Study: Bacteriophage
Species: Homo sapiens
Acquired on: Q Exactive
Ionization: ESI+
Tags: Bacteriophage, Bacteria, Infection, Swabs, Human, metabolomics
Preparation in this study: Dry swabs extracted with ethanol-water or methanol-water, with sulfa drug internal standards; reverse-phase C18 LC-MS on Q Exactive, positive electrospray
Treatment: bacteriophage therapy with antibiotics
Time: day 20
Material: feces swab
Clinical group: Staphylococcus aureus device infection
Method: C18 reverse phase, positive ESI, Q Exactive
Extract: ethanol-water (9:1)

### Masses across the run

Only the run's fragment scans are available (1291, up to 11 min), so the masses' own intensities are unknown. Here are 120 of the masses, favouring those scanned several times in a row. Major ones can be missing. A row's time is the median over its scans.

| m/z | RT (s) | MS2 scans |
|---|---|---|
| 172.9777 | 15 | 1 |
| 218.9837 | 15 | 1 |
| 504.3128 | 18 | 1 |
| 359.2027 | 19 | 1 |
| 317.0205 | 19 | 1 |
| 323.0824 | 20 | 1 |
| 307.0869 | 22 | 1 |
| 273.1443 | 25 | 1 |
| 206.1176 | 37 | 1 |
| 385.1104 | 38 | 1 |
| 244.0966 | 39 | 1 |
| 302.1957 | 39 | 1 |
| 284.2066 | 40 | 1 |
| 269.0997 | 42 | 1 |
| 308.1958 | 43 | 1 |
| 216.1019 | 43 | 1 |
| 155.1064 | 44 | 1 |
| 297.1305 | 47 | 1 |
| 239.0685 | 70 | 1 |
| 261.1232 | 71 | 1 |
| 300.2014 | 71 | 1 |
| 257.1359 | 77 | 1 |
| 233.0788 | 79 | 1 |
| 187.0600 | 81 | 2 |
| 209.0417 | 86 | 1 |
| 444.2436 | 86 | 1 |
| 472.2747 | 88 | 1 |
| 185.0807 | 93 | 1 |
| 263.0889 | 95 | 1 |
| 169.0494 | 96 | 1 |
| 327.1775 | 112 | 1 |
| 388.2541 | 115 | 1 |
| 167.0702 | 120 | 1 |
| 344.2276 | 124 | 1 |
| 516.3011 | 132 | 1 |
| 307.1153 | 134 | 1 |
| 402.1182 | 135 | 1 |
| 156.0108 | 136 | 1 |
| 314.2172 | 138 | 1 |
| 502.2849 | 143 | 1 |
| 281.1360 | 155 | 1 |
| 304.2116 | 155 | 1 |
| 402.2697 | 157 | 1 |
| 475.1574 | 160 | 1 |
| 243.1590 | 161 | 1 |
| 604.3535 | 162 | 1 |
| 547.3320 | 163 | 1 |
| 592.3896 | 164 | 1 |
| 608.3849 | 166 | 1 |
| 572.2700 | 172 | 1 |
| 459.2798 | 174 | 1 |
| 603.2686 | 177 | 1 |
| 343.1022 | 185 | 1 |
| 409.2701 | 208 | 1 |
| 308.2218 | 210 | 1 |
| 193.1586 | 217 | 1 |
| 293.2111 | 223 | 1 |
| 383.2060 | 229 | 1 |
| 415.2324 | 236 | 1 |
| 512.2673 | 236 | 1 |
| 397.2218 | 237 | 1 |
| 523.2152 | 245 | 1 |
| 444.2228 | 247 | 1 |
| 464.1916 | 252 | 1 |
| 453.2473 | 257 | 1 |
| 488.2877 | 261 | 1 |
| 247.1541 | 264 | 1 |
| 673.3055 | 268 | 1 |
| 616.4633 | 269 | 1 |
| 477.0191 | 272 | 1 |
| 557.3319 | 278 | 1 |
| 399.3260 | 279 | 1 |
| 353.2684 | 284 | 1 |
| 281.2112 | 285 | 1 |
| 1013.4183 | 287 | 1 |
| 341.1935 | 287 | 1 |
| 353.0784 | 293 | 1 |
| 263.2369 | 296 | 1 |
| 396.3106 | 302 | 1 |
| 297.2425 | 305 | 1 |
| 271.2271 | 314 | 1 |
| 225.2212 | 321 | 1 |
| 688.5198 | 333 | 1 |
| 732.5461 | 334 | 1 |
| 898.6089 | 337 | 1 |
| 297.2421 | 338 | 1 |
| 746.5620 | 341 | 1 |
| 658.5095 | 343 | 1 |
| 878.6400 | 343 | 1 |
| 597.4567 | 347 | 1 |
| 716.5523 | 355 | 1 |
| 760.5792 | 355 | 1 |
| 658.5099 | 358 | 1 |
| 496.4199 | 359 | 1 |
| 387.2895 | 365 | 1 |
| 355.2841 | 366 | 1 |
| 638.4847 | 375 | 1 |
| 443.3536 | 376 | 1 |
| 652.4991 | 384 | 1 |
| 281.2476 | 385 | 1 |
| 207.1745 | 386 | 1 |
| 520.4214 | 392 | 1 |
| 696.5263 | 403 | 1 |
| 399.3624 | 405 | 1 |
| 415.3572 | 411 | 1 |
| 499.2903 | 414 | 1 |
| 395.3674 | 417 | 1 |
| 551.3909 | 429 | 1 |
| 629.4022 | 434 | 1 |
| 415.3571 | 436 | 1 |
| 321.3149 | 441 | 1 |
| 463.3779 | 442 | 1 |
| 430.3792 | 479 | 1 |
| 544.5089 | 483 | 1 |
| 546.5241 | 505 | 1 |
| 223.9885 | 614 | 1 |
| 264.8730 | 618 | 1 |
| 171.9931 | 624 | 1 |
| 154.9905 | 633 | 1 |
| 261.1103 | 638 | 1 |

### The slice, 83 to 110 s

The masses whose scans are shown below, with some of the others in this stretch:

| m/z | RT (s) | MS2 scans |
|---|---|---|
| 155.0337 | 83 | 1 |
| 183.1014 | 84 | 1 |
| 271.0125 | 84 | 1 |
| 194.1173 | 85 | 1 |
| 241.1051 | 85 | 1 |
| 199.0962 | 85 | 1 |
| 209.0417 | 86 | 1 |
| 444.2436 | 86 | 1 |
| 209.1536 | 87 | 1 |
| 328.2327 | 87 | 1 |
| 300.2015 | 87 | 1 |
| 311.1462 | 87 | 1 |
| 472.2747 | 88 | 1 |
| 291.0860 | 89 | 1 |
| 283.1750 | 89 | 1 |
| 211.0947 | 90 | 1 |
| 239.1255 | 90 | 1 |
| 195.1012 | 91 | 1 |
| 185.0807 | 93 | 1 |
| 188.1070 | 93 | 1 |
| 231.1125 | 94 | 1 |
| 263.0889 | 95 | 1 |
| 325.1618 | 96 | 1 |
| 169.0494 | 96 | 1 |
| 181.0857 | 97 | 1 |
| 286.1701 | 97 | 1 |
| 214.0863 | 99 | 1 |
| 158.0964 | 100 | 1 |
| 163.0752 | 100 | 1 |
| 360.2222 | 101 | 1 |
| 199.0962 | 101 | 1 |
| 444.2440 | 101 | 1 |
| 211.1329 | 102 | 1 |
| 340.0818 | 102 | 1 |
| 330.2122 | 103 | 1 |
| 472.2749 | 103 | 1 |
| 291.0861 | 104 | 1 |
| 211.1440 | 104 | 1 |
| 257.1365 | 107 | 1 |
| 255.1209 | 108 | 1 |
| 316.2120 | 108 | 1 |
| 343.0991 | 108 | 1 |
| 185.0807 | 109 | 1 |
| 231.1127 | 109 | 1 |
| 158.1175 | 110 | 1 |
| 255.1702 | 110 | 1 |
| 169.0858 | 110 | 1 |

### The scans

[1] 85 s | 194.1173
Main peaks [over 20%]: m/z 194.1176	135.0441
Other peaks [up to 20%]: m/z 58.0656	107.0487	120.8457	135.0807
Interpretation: Mass differences fit C3H9N to 135.0441. Fragment formulas: 135.0441 C8H7O2+, 107.0487 C7H7O+, 58.0656 C3H8N+. C11H16NO2+; most likely C11H16NO2 as [M]+. No structure assigned. Confidence 0.88.
Structure candidates for C11H16NO2 [M]+, most likely first: (4-carboxyphenyl)methyl-trimethylazanium, C[N+](C)(C)Cc1ccc(C(=O)O)cc1, p=0.51; (3-carboxyphenyl)methyl-trimethylazanium, C[N+](C)(C)Cc1cccc(C(=O)O)c1, p=0.06; something else, p=0.43

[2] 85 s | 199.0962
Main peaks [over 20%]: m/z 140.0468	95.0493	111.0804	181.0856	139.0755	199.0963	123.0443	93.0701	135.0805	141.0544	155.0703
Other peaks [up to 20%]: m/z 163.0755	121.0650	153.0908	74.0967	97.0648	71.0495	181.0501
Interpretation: Mass differences fit H2O to 181.0856, 2 H2O to 163.0755, C2H4O2 to 139.0755, CH2O2 + H2O to 135.0805. Ion formula probably C10H15O4+. The call may need more than this one scan. Confidence 0.61.

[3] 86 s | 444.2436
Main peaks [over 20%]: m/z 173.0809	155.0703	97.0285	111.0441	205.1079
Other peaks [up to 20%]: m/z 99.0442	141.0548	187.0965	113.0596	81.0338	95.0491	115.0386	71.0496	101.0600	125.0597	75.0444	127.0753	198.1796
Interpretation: Assigned ions: 173.0809 C8H13O4+, 155.0703 C8H11O3+, 97.0285 C5H5O2+. C18H38NO11+; most likely C18H34O11 as [M+NH4]+. No structure assigned. Confidence 0.95. Class: Organooxygen compounds.
Structure candidates for C18H34O11 [M+NH4]+, most likely first: COCC1OC(OC2C(COC)OC(O)C(OC)C2OC)C(OC)C(OC)C1O, p=0.27; COCC1OC(OC2C(CO)OC(O)C(OC)C2OC)C(OC)C(OC)C1OC, p=0.06; something else, p=0.67

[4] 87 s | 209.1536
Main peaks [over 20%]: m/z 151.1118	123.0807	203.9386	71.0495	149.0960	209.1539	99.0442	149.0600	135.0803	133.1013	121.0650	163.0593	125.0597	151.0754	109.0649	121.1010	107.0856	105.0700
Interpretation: Fragment formulas: 151.1118 C10H15O+, 149.0960 C10H13O+, 135.0803 C9H11O+, 123.0807 C8H11O+, 99.0442 C5H7O2+, 71.0495 C4H7O+. C13H21O2+; most likely C13H20O2 as [M+H]+. No structure assigned. Confidence 0.84.

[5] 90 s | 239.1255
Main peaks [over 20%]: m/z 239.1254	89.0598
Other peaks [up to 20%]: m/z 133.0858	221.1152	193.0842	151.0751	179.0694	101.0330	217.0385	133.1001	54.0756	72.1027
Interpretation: Mass differences fit H2O to 221.1152, C2H6O to 193.0842. Peaks explained: 221.1152 C11H18NaO3+, 193.0842 C9H14NaO3+, 151.0751 C9H11O2+, 133.0858 C6H13O3+, 89.0598 C4H9O2+. Ion formula probably C11H20NaO4+. Confidence 0.57.

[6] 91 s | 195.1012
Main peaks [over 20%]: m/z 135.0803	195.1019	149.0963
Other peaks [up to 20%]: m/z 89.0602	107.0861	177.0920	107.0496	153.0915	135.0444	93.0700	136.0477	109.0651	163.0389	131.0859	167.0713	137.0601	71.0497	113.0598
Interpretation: Fragments: 149.0963 C10H13O+, 135.0803 C9H11O+. Composition C11H15O3+; not identified further. Confidence 1.00.

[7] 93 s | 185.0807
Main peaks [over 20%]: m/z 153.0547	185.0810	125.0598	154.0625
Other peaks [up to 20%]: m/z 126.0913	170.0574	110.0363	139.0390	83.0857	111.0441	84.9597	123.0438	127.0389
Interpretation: The precursor loses CH4O (methanol) to 153.0547, C3H6O2 (methyl acetate or propionic acid) to 111.0441. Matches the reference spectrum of 3,4,5-Trimethoxyphenol. Formula C9H12O4, ion [M+H]+, structure COc1cc(O)cc(OC)c1OC.

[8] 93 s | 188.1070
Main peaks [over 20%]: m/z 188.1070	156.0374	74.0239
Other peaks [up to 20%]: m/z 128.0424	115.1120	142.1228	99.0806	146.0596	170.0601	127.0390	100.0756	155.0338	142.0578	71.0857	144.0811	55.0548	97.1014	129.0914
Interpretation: Mass differences fit C3H6 to 146.0596. Ion formula probably C12H14NO+. The call may need more than this one scan.

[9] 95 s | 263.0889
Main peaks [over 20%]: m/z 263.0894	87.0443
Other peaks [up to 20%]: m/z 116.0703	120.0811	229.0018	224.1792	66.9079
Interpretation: Composition C12H16NaO5+; not identified further. Another ion of the same compound would help confirm this. Confidence 0.92.

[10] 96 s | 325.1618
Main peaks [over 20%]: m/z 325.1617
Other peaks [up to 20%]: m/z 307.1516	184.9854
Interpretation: Mass differences fit H2O to 307.1516. C15H26NaO6+; most likely C15H26O6 as [M+Na]+. No structure assigned. This scan alone may not settle the call. Confidence 0.87.

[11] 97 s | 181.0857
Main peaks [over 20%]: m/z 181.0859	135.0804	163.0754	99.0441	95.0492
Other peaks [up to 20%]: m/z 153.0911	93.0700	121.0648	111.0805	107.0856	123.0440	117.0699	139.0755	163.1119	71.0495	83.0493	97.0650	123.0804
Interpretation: Assigned ions: 163.0754 C10H11O2+, 135.0804 C9H11O+, 99.0441 C5H7O2+, 95.0492 C6H7O+. Composition C10H13O3+; not identified further. Confidence 1.00.

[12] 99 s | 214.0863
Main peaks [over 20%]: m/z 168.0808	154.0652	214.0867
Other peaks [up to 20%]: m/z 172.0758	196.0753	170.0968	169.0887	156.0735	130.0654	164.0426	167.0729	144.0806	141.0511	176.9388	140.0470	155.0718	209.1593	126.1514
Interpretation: Fragments: 196.0753 C13H10NO+, 172.0758 C11H10NO+, 168.0808 C12H10N+, 154.0652 C11H8N+. C13H12NO2+; most likely C13H11NO2 as [M+H]+. No structure assigned. Confidence 0.92.

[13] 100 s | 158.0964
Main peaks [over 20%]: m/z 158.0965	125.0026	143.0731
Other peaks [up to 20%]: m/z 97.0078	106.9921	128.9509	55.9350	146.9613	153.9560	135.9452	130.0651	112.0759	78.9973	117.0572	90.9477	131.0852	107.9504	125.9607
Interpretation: Mass differences fit C2H4 to 130.0651. Composition C11H12N+; not identified further. May be an in-source fragment.

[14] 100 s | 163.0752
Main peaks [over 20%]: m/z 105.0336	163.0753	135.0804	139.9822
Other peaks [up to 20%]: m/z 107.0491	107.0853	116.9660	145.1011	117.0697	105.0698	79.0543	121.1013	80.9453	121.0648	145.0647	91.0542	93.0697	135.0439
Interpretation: Fragments: 135.0804 C9H11O+, 107.0491 C7H7O+, 105.0336 C7H5O+. Composition C10H11O2+; not identified further. Confidence 1.00.

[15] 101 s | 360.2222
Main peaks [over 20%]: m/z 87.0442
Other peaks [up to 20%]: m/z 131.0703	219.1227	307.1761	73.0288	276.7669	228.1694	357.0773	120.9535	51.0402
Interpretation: Fragments with one fitting formula: 131.0703 C6H11O3+, 87.0442 C4H7O2+, 73.0288 C3H5O2+.

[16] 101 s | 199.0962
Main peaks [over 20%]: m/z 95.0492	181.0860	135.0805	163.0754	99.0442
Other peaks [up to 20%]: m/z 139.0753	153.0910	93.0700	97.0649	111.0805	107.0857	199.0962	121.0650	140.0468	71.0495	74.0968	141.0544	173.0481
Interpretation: Peaks explained: 181.0860 C10H13O3+, 163.0754 C10H11O2+, 139.0753 C8H11O2+, 135.0805 C9H11O+, 99.0442 C5H7O2+, 95.0492 C6H7O+. C10H15O4+; most likely C10H14O4 as [M+H]+. No structure assigned. Confidence 0.84.

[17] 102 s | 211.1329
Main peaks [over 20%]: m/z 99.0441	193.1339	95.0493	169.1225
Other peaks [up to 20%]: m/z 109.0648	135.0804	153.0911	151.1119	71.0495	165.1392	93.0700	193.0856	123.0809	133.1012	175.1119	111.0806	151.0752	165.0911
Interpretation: Mass differences fit C2H2O to 169.1225, C2H4O2 to 151.1119. Assigned product ions: 99.0441 C5H7O2+, 95.0493 C6H7O+. C12H19O3+; most likely C12H18O3 as [M+H]+. No structure assigned. Confidence 0.85.

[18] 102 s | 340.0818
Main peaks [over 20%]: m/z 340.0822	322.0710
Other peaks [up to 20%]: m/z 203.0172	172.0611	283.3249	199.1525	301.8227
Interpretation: Mass differences fit H2O to 322.0710. Ranked ion formulas (unconfirmed): C18H14NO6+ 0.86; C10H18N3O8S+ 0.14. The first would be C18H13NO6 as [M+H]+.

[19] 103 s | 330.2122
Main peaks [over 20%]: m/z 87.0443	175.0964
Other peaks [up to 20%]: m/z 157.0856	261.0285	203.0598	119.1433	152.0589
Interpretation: Fragments with one fitting formula: 87.0443 C4H7O2+.

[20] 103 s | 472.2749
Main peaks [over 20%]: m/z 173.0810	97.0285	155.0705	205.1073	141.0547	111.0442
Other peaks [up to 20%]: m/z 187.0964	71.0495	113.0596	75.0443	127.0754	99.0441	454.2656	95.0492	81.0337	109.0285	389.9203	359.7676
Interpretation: Assigned product ions: 173.0810 C8H13O4+, 97.0285 C5H5O2+. C20H42NO11+; most likely C20H38O11 as [M+NH4]+. No structure assigned. Confidence 0.96.
Structure candidates for C20H38O11 [M+NH4]+, most likely first: COCC1OC(OC2(COC)OC(COC)C(OC)C2OC)C(OC)C(OC)C1OC, p=0.09; Methyl cellulose, COCC1OC(OC2C(COC)OC(OC)C(OC)C2OC)C(OC)C(OC)C1OC, p=0.09; COCC1OC(OC2C(OC)OC(COC)C(OC)C2OC)C(OC)C(OC)C1OC, p=0.04; COCC1OC(OCC2OC(COC)(OC)C(OC)C2OC)C(OC)C(OC)C1OC, p=0.03; something else, p=0.75

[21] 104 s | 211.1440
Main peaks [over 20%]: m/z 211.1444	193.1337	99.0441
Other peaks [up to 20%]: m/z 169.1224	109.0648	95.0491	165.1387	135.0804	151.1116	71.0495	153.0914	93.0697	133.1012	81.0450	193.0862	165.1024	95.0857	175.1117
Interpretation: Fragment formulas: 193.1337 C11H17N2O+, 99.0441 C5H7O2+. C11H19N2O2+; most likely C11H18N2O2 as [M+H]+. No structure assigned. Confidence 0.98.
Structure candidates for C11H18N2O2 [M+H]+, most likely first: 8-(1H-imidazol-5-yl)octanoic acid, O=C(O)CCCCCCCc1cnc[nH]1, p=0.49; something else, p=0.51

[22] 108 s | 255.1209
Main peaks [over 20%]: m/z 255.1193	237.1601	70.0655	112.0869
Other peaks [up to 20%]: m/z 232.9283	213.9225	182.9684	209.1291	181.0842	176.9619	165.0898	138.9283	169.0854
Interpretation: Fragments with one fitting formula: 112.0869 C5H10N3+, 70.0655 C4H8N+.

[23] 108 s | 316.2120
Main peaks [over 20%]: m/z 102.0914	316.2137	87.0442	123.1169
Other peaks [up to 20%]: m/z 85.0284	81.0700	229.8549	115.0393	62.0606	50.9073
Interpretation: Assigned product ions: 102.0914 C5H12NO+, 87.0442 C4H7O2+. C16H30NO5+; most likely C16H29NO5 as [M+H]+. No structure assigned. Confidence 0.93.
Structure candidates for C16H29NO5 [M+H]+, most likely first: COC(=O)CCC(=O)OCCN1C(C)(C)CC(O)CC1(C)C, p=0.10; CC1(C)CC(OC(=O)CCCC(=O)O)CC(C)(C)N1CCO (in silico), p=0.04; COC(=O)CCC(=O)OC1CC(C)(C)N(CCO)C(C)(C)C1 (in silico), p=0.04; something else, p=0.82

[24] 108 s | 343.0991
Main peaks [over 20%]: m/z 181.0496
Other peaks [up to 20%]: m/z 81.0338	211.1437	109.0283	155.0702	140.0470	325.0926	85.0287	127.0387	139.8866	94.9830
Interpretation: Fragments with one fitting formula: 155.0702 C8H11O3+, 109.0283 C6H5O2+, 85.0287 C4H5O2+, 81.0338 C5H5O+. Ranked ion formulas (unconfirmed): C19H19O4S+ 0.21; C13H20NaO9+ 0.17.

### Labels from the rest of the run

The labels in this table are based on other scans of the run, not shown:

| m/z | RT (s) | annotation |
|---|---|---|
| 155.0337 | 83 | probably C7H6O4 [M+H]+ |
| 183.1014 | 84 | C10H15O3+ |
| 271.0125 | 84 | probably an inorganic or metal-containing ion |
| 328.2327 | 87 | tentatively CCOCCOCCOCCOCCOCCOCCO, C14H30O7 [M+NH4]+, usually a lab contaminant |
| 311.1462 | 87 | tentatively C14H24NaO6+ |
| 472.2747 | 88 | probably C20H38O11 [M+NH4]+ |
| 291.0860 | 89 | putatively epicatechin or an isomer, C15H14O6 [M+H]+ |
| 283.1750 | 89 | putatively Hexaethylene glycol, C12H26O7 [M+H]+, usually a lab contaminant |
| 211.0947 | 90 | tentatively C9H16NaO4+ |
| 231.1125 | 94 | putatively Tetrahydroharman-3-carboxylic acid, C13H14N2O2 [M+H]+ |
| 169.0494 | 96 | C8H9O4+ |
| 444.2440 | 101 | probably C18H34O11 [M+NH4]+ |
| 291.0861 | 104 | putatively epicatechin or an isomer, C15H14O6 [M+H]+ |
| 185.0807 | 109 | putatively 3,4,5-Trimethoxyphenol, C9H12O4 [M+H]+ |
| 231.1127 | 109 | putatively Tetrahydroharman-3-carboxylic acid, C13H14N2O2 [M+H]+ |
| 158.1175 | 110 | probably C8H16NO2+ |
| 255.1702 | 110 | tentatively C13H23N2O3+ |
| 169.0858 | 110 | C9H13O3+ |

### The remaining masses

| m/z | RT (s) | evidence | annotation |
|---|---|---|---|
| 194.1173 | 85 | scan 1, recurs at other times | probably C11H16NO2 [M]+ (perhaps background, or a peak's tail) |
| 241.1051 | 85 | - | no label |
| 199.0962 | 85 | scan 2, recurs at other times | tentatively C10H15O4+ (perhaps background, or a peak's tail) |
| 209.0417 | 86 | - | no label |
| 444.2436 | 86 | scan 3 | probably C18H34O11 [M+NH4]+ |
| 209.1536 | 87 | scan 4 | probably C13H20O2 [M+H]+ |
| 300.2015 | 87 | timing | probably [M+NH4]+ of the molecule that gives 283.1750 (putatively Hexaethylene glycol), usually a lab contaminant |
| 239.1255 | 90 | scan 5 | tentatively C11H20NaO4+ |
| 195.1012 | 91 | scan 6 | C11H15O3+ |
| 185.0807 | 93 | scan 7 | putatively 3,4,5-Trimethoxyphenol, C9H12O4 [M+H]+ |
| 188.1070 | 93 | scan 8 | tentatively C12H14NO+ |
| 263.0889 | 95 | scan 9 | probably C12H16NaO5+ |
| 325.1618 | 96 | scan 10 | probably C15H26O6 [M+Na]+ |
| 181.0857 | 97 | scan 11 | C10H13O3+ |
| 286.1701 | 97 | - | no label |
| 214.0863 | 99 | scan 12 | probably C13H11NO2 [M+H]+ |
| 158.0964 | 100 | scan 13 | probably C11H12N+ |
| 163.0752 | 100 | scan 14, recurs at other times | C10H11O2+ (perhaps background, or a peak's tail) |
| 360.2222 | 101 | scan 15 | no label |
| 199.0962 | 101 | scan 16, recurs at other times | probably C10H14O4 [M+H]+ (perhaps background, or a peak's tail) |
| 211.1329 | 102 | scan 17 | probably C12H18O3 [M+H]+ |
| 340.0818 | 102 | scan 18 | no label |
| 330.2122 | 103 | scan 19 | no label |
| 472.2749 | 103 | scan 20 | probably C20H38O11 [M+NH4]+ |
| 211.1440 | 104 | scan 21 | probably C11H18N2O2 [M+H]+ |
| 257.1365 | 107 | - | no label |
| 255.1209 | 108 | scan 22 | no label |
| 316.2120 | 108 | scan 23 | probably C16H29NO5 [M+H]+ |
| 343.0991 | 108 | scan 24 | no label |

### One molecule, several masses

- At 89 s, 2 masses probably come from one molecule, putatively Hexaethylene glycol (C12H26O7), usually a lab contaminant: 283.1750 [M+H]+ and 300.2015 [M+NH4]+.